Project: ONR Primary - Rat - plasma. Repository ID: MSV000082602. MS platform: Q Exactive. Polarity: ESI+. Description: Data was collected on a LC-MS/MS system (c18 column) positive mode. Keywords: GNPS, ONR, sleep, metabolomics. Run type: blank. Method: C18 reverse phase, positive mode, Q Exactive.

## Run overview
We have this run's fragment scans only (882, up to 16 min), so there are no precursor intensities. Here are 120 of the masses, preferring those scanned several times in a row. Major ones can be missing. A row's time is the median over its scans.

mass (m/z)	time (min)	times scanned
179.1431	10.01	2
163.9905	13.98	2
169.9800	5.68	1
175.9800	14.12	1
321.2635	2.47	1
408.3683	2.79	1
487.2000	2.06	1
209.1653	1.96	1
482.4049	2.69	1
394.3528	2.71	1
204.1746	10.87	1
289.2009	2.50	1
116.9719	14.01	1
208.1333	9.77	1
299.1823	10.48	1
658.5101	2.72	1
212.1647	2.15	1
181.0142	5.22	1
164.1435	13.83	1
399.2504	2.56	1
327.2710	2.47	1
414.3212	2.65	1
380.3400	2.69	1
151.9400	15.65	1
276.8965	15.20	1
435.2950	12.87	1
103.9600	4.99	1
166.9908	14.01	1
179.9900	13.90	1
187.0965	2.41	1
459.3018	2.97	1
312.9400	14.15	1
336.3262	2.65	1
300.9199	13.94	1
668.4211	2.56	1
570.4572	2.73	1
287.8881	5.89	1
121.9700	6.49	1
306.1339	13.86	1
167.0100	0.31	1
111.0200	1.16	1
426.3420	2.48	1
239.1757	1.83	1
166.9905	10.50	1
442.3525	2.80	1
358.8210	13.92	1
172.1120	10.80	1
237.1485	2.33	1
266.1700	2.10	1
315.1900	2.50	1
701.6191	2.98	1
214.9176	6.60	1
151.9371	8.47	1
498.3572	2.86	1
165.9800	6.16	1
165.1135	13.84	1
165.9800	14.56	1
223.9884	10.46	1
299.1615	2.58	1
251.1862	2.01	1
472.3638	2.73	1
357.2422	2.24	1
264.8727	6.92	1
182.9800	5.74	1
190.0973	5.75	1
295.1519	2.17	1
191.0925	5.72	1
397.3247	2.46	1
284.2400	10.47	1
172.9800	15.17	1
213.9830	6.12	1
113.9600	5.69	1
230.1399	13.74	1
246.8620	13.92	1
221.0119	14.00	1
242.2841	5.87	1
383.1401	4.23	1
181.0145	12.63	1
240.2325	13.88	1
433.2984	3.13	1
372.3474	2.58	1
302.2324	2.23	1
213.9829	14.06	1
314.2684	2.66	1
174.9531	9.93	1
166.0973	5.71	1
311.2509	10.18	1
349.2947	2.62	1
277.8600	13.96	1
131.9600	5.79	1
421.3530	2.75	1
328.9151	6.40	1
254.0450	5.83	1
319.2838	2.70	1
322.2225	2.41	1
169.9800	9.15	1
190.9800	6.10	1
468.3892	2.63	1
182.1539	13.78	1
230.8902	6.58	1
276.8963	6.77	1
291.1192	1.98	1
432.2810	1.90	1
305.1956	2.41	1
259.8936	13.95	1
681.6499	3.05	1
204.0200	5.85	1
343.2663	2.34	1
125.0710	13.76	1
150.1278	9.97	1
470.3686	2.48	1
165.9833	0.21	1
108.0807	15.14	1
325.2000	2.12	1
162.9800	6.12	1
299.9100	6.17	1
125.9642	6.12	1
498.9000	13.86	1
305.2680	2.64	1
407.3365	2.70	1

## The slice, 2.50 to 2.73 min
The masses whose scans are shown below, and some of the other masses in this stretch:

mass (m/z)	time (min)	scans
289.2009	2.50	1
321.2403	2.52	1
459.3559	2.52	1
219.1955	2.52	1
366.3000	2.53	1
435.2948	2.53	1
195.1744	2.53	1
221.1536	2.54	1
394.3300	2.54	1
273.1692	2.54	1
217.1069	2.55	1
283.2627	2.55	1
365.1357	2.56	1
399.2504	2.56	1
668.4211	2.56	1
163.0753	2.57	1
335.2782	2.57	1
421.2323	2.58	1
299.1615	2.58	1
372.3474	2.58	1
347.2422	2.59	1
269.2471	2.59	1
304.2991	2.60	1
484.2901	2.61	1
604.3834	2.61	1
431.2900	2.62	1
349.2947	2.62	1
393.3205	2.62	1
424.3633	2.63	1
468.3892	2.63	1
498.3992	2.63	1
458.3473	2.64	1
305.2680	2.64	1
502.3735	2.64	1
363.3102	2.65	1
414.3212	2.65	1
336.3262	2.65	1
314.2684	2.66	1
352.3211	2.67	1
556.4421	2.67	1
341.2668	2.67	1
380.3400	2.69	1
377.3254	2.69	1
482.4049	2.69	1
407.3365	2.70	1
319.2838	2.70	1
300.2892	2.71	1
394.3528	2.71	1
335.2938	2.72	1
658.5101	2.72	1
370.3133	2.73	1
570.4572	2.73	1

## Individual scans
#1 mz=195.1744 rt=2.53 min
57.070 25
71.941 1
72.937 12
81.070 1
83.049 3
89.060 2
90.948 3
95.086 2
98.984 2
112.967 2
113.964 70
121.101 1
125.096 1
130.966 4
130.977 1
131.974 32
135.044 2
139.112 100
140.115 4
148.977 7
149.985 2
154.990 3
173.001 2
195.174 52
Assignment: C13H23O+; most likely C13H22O as [M+H]+. No structure assigned.
Assigned peaks: 57.070 C4H9+; 139.112 C9H15O+ (C4H8 lost); 195.174 C13H23O+ precursor

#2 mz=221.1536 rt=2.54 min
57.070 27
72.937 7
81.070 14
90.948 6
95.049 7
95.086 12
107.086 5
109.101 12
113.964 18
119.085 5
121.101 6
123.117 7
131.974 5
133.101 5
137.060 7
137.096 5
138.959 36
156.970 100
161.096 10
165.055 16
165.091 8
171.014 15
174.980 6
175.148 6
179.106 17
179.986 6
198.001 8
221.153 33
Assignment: The ion is C14H21O2+.

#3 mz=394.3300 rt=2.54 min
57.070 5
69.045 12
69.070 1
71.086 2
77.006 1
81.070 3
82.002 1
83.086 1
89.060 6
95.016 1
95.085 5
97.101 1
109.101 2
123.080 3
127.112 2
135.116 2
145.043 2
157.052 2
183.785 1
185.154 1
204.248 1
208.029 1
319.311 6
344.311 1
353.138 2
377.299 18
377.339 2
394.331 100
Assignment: Small ions: 135.116 C10H15+, 109.101 C8H13+, 97.101 C7H13+, 95.085 C7H11+, 89.060 C4H9O2+, 83.086 C6H11+, 81.070 C6H9+, 71.086 C5H11+, 69.070 C5H9+, 69.045 C3H5N2+, 57.070 C4H9+. Often a marker: 89.060 (polyethylene glycol unit); isomers are possible. Formula: undetermined. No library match.

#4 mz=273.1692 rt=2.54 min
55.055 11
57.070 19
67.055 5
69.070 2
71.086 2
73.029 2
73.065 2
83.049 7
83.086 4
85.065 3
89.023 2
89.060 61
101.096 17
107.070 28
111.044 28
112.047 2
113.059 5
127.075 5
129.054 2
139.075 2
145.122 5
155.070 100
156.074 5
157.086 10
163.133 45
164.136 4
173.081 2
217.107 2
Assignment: Ion formula probably C14H25O5+.
Assigned peaks: 55.055 C4H7+; 57.070 C4H9+; 67.055 C5H7+; 83.049 C5H7O+; 89.060 C4H9O2+; 101.096 C6H13O+; 107.070 C4H11O3+; 111.044 C6H7O2+; 113.059 C6H9O2+; 127.075 C7H11O2+; 145.122 C8H17O2+; 155.070 C8H11O3+; 157.086 C8H13O3+; 163.133 C8H19O3+
Candidates for C14H26O6 [M+H-H2O]+, with the chance of each: 0.14 6-[2-(2-butoxyethoxy)ethoxy]-6-oxohexanoic acid, CCCCOCCOCCOC(=O)CCCCC(=O)O; 0.86 something else

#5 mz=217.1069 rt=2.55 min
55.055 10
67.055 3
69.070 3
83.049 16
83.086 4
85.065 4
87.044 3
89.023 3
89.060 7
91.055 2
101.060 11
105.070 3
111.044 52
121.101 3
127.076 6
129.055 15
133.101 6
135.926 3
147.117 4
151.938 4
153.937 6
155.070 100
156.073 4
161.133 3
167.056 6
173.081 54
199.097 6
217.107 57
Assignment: The ion is C10H17O5+.
Assigned peaks: 55.055 C4H7+; 83.049 C5H7O+; 89.060 C4H9O2+; 101.060 C5H9O2+; 111.044 C6H7O2+; 127.076 C7H11O2+ (C3H6O3 lost); 129.055 C6H9O3+ (C4H8O2 lost); 155.070 C8H11O3+ (C2H6O2 lost); 173.081 C8H13O4+ (C2H4O lost); 199.097 C10H15O4+ (H2O lost); 217.107 C10H17O5+ precursor

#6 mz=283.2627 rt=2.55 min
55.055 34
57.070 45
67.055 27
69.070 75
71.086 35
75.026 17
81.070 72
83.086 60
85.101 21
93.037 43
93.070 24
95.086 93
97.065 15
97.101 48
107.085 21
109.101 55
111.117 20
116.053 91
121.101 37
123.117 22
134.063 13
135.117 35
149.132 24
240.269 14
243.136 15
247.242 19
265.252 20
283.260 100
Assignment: Losses from the precursor: H2O to 265.252, 2 H2O to 247.242. Small ions: 123.117 C9H15+, 111.117 C8H15+, 109.101 C8H13+, 97.101 C7H13+, 95.086 C7H11+, 85.101 C6H13+, 83.086 C6H11+, 81.070 C6H9+, 71.086 C5H11+, 69.070 C5H9+, 67.055 C5H7+, 57.070 C4H9+, 55.055 C4H7+. Formula: undetermined. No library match.

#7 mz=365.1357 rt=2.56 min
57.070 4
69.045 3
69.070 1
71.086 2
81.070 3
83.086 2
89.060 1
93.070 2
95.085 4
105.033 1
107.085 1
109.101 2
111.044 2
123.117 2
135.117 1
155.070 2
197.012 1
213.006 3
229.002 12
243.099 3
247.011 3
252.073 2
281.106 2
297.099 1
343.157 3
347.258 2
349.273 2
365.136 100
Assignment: Ion formula probably C20H22NaO5+.

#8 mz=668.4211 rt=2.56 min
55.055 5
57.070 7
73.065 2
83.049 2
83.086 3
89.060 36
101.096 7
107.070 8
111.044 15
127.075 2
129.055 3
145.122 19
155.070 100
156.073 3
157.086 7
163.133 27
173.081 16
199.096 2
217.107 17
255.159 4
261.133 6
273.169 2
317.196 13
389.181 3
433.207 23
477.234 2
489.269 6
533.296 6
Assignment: C32H62NO13+; most likely C32H58O13 as [M+NH4]+. No structure assigned.
Assigned peaks: 55.055 C4H7+; 57.070 C4H9+; 89.060 C4H9O2+; 101.096 C6H13O+; 107.070 C4H11O3+; 111.044 C6H7O2+; 145.122 C8H17O2+; 155.070 C8H11O3+; 157.086 C8H13O3+; 163.133 C8H19O3+; 173.081 C8H13O4+; 217.107 C10H17O5+; 261.133 C12H21O6+; 317.196 C16H29O6+
Candidates for C32H58O13 [M+NH4]+, with the chance of each: 0.20 CCCCOCCOCCOC(=O)CCCCC(=O)OCCOCCOC(=O)CCCCC(=O)OCCOCCOCCCC (in silico); 0.80 something else

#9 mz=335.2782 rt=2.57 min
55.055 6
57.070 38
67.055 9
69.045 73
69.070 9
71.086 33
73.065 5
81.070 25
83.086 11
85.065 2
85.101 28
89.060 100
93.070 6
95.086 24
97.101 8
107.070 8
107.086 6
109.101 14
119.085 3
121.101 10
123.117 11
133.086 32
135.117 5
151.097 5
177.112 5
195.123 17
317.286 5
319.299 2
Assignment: [M+H]+ of C18H38O5; a weak lead is 2-[2-[2-(2-decoxyethoxy)ethoxy]ethoxy]ethanol, CCCCCCCCCCOCCOCCOCCOCCO or something close to it.
Assigned peaks: 55.055 C4H7+; 57.070 C4H9+; 67.055 C5H7+; 69.070 C5H9+; 71.086 C5H11+; 73.065 C4H9O+; 81.070 C6H9+; 83.086 C6H11+; 85.101 C6H13+; 93.070 C7H9+; 95.086 C7H11+; 97.101 C7H13+; 107.070 C4H11O3+; 107.086 C8H11+; 109.101 C8H13+; 121.101 C9H13+; 123.117 C9H15+; 135.117 C10H15+; 151.097 C6H15O4+; 195.123 C8H19O5+

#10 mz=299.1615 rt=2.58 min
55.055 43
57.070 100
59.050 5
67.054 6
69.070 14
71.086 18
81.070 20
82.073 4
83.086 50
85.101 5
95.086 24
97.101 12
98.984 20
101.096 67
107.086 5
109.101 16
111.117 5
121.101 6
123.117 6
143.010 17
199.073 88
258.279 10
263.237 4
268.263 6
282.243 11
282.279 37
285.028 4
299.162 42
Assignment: Tentative: Bis(2-butoxyethyl) hydrogen phosphate (C12H27O6P, [M+H]+), CCCCOCCOP(=O)(O)OCCOCCCC, or a close isomer.
Assigned peaks: 55.055 C4H7+; 57.070 C4H9+; 59.050 C3H7O+; 83.086 C6H11+; 98.984 H4O4P+; 101.096 C6H13O+; 143.010 C2H8O5P+; 199.073 C6H16O5P+; 299.162 C12H28O6P+ precursor

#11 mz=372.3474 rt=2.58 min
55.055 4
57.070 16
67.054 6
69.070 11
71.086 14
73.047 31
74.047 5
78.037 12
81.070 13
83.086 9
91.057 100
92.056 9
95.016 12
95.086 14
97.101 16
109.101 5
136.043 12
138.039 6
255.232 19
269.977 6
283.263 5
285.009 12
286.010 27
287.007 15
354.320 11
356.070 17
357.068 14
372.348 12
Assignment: Ion formula probably C22H46NO3+. Some main peaks are unassigned, so the spectrum may be mixed.

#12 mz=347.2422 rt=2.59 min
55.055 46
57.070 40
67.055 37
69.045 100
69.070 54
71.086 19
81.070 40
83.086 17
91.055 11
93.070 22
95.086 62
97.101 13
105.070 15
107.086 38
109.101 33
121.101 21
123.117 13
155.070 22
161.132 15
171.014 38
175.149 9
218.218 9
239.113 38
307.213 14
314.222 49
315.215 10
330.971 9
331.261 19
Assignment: Ion formula probably C18H35O6+.
Assigned peaks: 55.055 C4H7+; 57.070 C4H9+; 67.055 C5H7+; 69.070 C5H9+; 71.086 C5H11+; 81.070 C6H9+; 83.086 C6H11+; 91.055 C7H7+; 93.070 C7H9+; 95.086 C7H11+; 97.101 C7H13+; 105.070 C8H9+; 107.086 C8H11+; 109.101 C8H13+; 121.101 C9H13+; 123.117 C9H15+; 155.070 C8H11O3+; 161.132 C12H17+; 175.149 C13H19+; 307.213 C15H31O6+ (C3H4 lost); 315.215 C17H31O5+ (CH4O lost)

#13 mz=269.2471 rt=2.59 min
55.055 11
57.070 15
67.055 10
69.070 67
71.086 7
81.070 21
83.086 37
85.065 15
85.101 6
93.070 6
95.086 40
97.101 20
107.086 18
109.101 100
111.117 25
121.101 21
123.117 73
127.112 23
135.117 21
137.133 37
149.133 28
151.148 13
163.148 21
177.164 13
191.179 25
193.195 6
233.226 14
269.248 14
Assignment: Level 3: related to FA 16:1, with +CH2 (+14.0157 Da). Formula C17H32O2, [M+H]+. Suggests one more CH2 (methylated form or homolog). Treat the relationship as a lead only.
Assigned peaks: 55.055 C4H7+; 57.070 C4H9+; 67.055 C5H7+; 69.070 C5H9+; 71.086 C5H11+; 81.070 C6H9+; 83.086 C6H11+; 85.065 C5H9O+; 85.101 C6H13+; 93.070 C7H9+; 95.086 C7H11+; 97.101 C7H13+; 107.086 C8H11+; 109.101 C8H13+; 111.117 C8H15+; 121.101 C9H13+; 123.117 C9H15+; 127.112 C8H15O+; 135.117 C10H15+; 137.133 C10H17+; 151.148 C11H19+; 191.179 C14H23+; 269.248 C17H33O2+ precursor

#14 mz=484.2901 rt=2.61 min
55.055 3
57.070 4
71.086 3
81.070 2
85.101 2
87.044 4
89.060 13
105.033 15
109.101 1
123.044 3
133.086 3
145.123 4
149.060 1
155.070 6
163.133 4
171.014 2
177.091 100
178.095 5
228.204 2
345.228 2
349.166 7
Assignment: C25H42NO8+; most likely C25H38O8 as [M+NH4]+. No structure assigned.
Assigned peaks: 57.070 C4H9+; 87.044 C4H7O2+; 89.060 C4H9O2+; 105.033 C7H5O+; 155.070 C8H11O3+; 177.091 C11H13O2+

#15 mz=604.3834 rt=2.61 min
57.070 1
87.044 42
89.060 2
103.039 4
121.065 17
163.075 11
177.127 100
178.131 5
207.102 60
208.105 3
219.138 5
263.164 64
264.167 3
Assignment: [M+NH4]+ of C34H50O8, probably Cc1cc(CCC(=O)OCCOCCOCCOC(=O)CCc2cc(C)c(O)c(C(C)(C)C)c2)cc(C(C)(C)C)c1O.
Assigned peaks: 87.044 C4H7O2+; 121.065 C8H9O+; 163.075 C10H11O2+; 177.127 C12H17O+; 207.102 C12H15O3+; 219.138 C14H19O2+; 263.164 C16H23O3+
Candidates for C34H50O8 [M+NH4]+, with the chance of each: 0.85 Cc1cc(CCC(=O)OCCOCCOCCOC(=O)CCc2cc(C)c(O)c(C(C)(C)C)c2)cc(C(C)(C)C)c1O; 0.15 something else

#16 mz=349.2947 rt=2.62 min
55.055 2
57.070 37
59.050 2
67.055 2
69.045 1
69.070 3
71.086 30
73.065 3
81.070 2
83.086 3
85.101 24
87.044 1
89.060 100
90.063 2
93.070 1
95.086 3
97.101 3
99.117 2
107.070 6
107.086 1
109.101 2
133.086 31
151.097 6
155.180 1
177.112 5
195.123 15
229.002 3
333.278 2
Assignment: Likely 2-[2-[2-(2-undecoxyethoxy)ethoxy]ethoxy]ethanol, CCCCCCCCCCCOCCOCCOCCOCCO or a close isomer (C19H40O5, [M+H]+).
Assigned peaks: 57.070 C4H9+; 71.086 C5H11+; 85.101 C6H13+; 107.070 C4H11O3+; 151.097 C6H15O4+; 195.123 C8H19O5+

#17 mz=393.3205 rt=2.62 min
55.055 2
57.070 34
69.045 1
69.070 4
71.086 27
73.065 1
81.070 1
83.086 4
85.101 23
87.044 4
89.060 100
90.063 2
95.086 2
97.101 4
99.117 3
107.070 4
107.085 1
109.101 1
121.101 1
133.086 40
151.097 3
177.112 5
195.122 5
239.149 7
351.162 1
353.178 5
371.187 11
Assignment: Likely 2-[2-[2-[2-(2-undecoxyethoxy)ethoxy]ethoxy]ethoxy]ethanol, CCCCCCCCCCCOCCOCCOCCOCCOCCO or a close isomer (C21H44O6, [M+H]+).
Assigned peaks: 57.070 C4H9+; 69.070 C5H9+; 71.086 C5H11+; 83.086 C6H11+; 85.101 C6H13+; 97.101 C7H13+; 107.070 C4H11O3+; 195.122 C8H19O5+; 239.149 C10H23O6+

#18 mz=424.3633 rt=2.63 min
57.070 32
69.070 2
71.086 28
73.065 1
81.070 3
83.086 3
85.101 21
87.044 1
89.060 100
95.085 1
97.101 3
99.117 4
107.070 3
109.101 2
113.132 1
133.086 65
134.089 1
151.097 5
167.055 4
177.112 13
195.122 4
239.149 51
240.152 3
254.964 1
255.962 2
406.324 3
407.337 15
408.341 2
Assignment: [M+NH4]+ of C22H46O6; a weak lead is Laureth-5, CCCCCCCCCCCCOCCOCCOCCOCCOCCO or something close to it.
Assigned peaks: 57.070 C4H9+; 71.086 C5H11+; 85.101 C6H13+; 151.097 C6H15O4+; 195.122 C8H19O5+; 239.149 C10H23O6+; 407.337 C22H47O6+ (NH3 lost)

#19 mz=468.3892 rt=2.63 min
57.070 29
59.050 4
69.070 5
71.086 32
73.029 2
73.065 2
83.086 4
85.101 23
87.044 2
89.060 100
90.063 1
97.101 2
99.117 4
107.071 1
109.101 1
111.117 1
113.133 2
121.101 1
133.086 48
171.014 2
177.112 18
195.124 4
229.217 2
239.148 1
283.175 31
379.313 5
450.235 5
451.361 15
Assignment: [M+NH4]+ of C24H50O7; a weak lead is Hexaethylene glycol monododecyl ether, CCCCCCCCCCCCOCCOCCOCCOCCOCCOCCO or something close to it.
Assigned peaks: 57.070 C4H9+; 69.070 C5H9+; 71.086 C5H11+; 83.086 C6H11+; 85.101 C6H13+; 99.117 C7H15+; 195.124 C8H19O5+; 283.175 C12H27O7+; 451.361 C24H51O7+ (NH3 lost)

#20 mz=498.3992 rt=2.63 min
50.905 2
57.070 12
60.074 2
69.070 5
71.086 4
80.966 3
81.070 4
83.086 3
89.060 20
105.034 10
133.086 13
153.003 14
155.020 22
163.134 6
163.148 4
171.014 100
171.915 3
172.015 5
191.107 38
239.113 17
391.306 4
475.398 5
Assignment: Ion formula probably C25H56NO8+. This spectrum alone may not be enough to confirm it.
Assigned peaks: 57.070 C4H9+; 69.070 C5H9+; 71.086 C5H11+; 89.060 C4H9O2+; 105.034 C7H5O+; 133.086 C6H13O3+; 163.134 C8H19O3+; 191.107 C12H15O2+; 239.113 C9H19O7+
Candidates for C25H52O8 [M+NH4]+, with the chance of each: 0.20 CCCCCCCCCCCOCCOCCOCCOCCOCCOCCOCCO; 0.80 something else

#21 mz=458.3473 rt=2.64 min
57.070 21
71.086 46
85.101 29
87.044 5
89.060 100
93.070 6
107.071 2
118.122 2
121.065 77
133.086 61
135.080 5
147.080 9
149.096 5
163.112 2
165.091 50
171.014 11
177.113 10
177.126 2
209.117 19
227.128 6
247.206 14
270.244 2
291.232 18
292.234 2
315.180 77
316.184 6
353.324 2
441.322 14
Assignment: C25H48NO6+; most likely C25H44O6 as [M+NH4]+. No structure assigned.
Assigned peaks: 57.070 C4H9+; 71.086 C5H11+; 85.101 C6H13+; 87.044 C4H7O2+; 93.070 C7H9+; 121.065 C8H9O+; 135.080 C9H11O+; 147.080 C10H11O+; 149.096 C10H13O+; 165.091 C10H13O2+; 209.117 C12H17O3+; 227.128 C12H19O4+; 247.206 C17H27O+; 315.180 C16H27O6+; 441.322 C25H45O6+ (NH3 lost)
Candidates for C25H44O6 [M+NH4]+, with the chance of each: 0.28 CCCCCCC(C)(C)c1ccc(OCCOCCOCCOCCOCCO)cc1; 0.14 CCCCCCCCCc1ccc(OCCOCCOCCOCCOCCO)cc1; 0.58 something else

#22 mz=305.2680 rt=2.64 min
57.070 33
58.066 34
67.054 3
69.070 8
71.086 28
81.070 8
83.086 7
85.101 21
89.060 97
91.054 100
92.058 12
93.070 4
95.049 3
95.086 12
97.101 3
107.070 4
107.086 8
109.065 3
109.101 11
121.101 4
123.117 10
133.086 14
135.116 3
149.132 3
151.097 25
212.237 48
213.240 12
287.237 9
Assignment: [M+H]+ of C17H36O4; a weak lead is 2-[2-(2-undecoxyethoxy)ethoxy]ethanol, CCCCCCCCCCCOCCOCCOCCO or something close to it. Likely class: Organooxygen compounds.
Assigned peaks: 57.070 C4H9+; 69.070 C5H9+; 71.086 C5H11+; 81.070 C6H9+; 83.086 C6H11+; 85.101 C6H13+; 91.054 C7H7+; 95.086 C7H11+; 107.070 C4H11O3+; 107.086 C8H11+; 109.101 C8H13+; 123.117 C9H15+; 151.097 C6H15O4+

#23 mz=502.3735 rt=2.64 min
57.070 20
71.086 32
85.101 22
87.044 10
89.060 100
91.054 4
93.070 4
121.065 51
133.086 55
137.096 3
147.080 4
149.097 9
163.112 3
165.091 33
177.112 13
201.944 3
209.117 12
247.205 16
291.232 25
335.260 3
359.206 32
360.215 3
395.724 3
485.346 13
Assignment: C27H52NO7+; most likely C27H48O7 as [M+NH4]+. No structure assigned. Likely class: Benzene and substituted derivatives.
Assigned peaks: 57.070 C4H9+; 71.086 C5H11+; 85.101 C6H13+; 87.044 C4H7O2+; 93.070 C7H9+; 121.065 C8H9O+; 165.091 C10H13O2+; 209.117 C12H17O3+; 247.205 C17H27O+; 359.206 C18H31O7+; 485.346 C27H49O7+ (NH3 lost)
Candidates for C27H48O7 [M+NH4]+, with the chance of each: 0.21 CCCCCCC(C)(C)c1ccc(OCCOCCOCCOCCOCCOCCO)cc1; 0.14 CCCCCCCCCc1ccc(OCCOCCOCCOCCOCCOCCO)cc1; 0.65 something else

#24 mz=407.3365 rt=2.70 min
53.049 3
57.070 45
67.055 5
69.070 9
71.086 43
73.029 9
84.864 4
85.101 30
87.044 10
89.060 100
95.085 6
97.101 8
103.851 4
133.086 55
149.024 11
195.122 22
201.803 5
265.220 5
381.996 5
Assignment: Appears at about the same time as scan 18, and together they fit one molecule, C22H46O6, as [M+NH4]+ there and [M+H]+ here. Formula C22H46O6, ion [M+H]+. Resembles Laureth-5 (CCCCCCCCCCCCOCCOCCOCCOCCOCCO) but not peak for peak; possibly an isomer. Chain, branch and double-bond positions are not determined.
Assigned peaks: 57.070 C4H9+; 69.070 C5H9+; 71.086 C5H11+; 85.101 C6H13+; 87.044 C4H7O2+; 97.101 C7H13+; 195.122 C8H19O5+

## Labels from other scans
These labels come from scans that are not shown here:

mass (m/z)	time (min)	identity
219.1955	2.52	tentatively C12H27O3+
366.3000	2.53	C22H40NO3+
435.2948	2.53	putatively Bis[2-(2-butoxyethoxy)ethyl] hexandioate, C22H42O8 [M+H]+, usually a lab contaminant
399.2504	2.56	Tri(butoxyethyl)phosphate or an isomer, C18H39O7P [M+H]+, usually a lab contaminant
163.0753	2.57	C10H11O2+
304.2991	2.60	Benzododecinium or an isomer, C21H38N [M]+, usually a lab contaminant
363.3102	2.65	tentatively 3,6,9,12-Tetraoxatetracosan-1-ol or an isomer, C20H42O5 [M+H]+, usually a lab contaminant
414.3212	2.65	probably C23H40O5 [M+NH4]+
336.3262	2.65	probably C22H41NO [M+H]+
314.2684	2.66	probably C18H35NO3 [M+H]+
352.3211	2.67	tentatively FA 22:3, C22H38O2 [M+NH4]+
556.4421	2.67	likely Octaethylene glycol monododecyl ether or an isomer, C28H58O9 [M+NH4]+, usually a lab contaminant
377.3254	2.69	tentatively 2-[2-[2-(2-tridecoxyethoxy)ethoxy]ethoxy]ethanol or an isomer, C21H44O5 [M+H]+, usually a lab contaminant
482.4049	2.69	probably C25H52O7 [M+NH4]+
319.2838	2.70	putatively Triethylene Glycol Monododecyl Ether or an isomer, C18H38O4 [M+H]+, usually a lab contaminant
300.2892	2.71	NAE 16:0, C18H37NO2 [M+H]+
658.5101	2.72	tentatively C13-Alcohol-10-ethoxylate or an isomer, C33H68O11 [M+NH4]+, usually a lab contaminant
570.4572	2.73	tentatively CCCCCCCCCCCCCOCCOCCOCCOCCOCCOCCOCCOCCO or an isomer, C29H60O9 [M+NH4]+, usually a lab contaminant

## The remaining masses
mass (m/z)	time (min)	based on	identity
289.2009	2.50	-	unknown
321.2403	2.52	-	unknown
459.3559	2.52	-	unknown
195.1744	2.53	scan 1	probably C13H22O [M+H]+
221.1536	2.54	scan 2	probably C14H21O2+
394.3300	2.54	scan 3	unknown
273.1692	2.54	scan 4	tentatively C14H25O5+
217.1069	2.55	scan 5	C10H17O5+
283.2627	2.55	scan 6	unknown
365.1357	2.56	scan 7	tentatively C20H22NaO5+
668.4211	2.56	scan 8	probably C32H58O13 [M+NH4]+
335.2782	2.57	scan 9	tentatively 2-[2-[2-(2-decoxyethoxy)ethoxy]ethoxy]ethanol or an isomer, C18H38O5 [M+H]+, usually a lab contaminant
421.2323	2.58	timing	probably [M+Na]+ of the molecule that gives 399.2504 (Tri(butoxyethyl)phosphate or an isomer), usually a lab contaminant
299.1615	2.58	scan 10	tentatively Bis(2-butoxyethyl) hydrogen phosphate or an isomer, C12H27O6P [M+H]+, usually a lab contaminant
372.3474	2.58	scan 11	tentatively C22H46NO3+ (the spectrum may be mixed)
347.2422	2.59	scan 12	tentatively C18H35O6+
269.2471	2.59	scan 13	probably C17H32O2 [M+H]+
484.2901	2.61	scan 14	probably C25H38O8 [M+NH4]+
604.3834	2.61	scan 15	likely Cc1cc(CCC(=O)OCCOCCOCCOC(=O)CCc2cc(C)c(O)c(C(C)(C)C)c2)cc(C(C)(C)C)c1O, C34H50O8 [M+NH4]+, usually a lab contaminant
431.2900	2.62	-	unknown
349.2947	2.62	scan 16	likely 2-[2-[2-(2-undecoxyethoxy)ethoxy]ethoxy]ethanol or an isomer, C19H40O5 [M+H]+, usually a lab contaminant
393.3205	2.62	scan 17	likely 2-[2-[2-[2-(2-undecoxyethoxy)ethoxy]ethoxy]ethoxy]ethanol or an isomer, C21H44O6 [M+H]+, usually a lab contaminant
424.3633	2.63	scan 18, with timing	probably [M+NH4]+ of the molecule that gives 407.3365 (tentatively Laureth-5 or an isomer), usually a lab contaminant
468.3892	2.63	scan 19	tentatively Hexaethylene glycol monododecyl ether or an isomer, C24H50O7 [M+NH4]+, usually a lab contaminant
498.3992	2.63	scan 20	tentatively C25H56NO8+
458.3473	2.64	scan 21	probably C25H44O6 [M+NH4]+
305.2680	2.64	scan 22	tentatively 2-[2-(2-undecoxyethoxy)ethoxy]ethanol or an isomer, C17H36O4 [M+H]+, usually a lab contaminant
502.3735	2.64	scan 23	probably C27H48O7 [M+NH4]+
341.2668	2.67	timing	probably [M+Na]+ of the molecule that gives 319.2838 (putatively Triethylene Glycol Monododecyl Ether or an isomer), usually a lab contaminant
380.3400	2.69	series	likely an ethoxylated polymer, in a series 44.026 Da apart in neutral mass
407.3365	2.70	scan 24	tentatively Laureth-5 or an isomer, C22H46O6 [M+H]+, usually a lab contaminant
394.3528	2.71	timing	probably [M+NH4]+ of the molecule that gives 377.3254 (C21H44O5), usually a lab contaminant
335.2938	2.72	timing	probably [M+H]+ of the molecule that gives 352.3211 (tentatively FA 22:3)
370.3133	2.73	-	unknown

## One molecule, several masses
- At 2.56 min, 2 masses probably come from one molecule, Tri(butoxyethyl)phosphate or an isomer (C18H39O7P), usually a lab contaminant: 399.2504 [M+H]+ and 421.2323 [M+Na]+.
- At 2.67 min, 2 masses probably come from one molecule, tentatively FA 22:3 (C22H38O2): 352.3211 [M+NH4]+ and 335.2938 [M+H]+.
- At 2.69 min, 2 masses probably come from one molecule, tentatively 2-[2-[2-(2-tridecoxyethoxy)ethoxy]ethoxy]ethanol or an isomer (C21H44O5), usually a lab contaminant: 377.3254 [M+H]+ and 394.3528 [M+NH4]+.
- At 2.70 min, 2 masses probably come from one molecule, tentatively Laureth-5 or an isomer (C22H46O6), usually a lab contaminant: 407.3365 [M+H]+ and 424.3633 [M+NH4]+.
- At 2.70 min, 2 masses probably come from one molecule, putatively Triethylene Glycol Monododecyl Ether or an isomer (C18H38O4), usually a lab contaminant: 319.2838 [M+H]+ and 341.2668 [M+Na]+.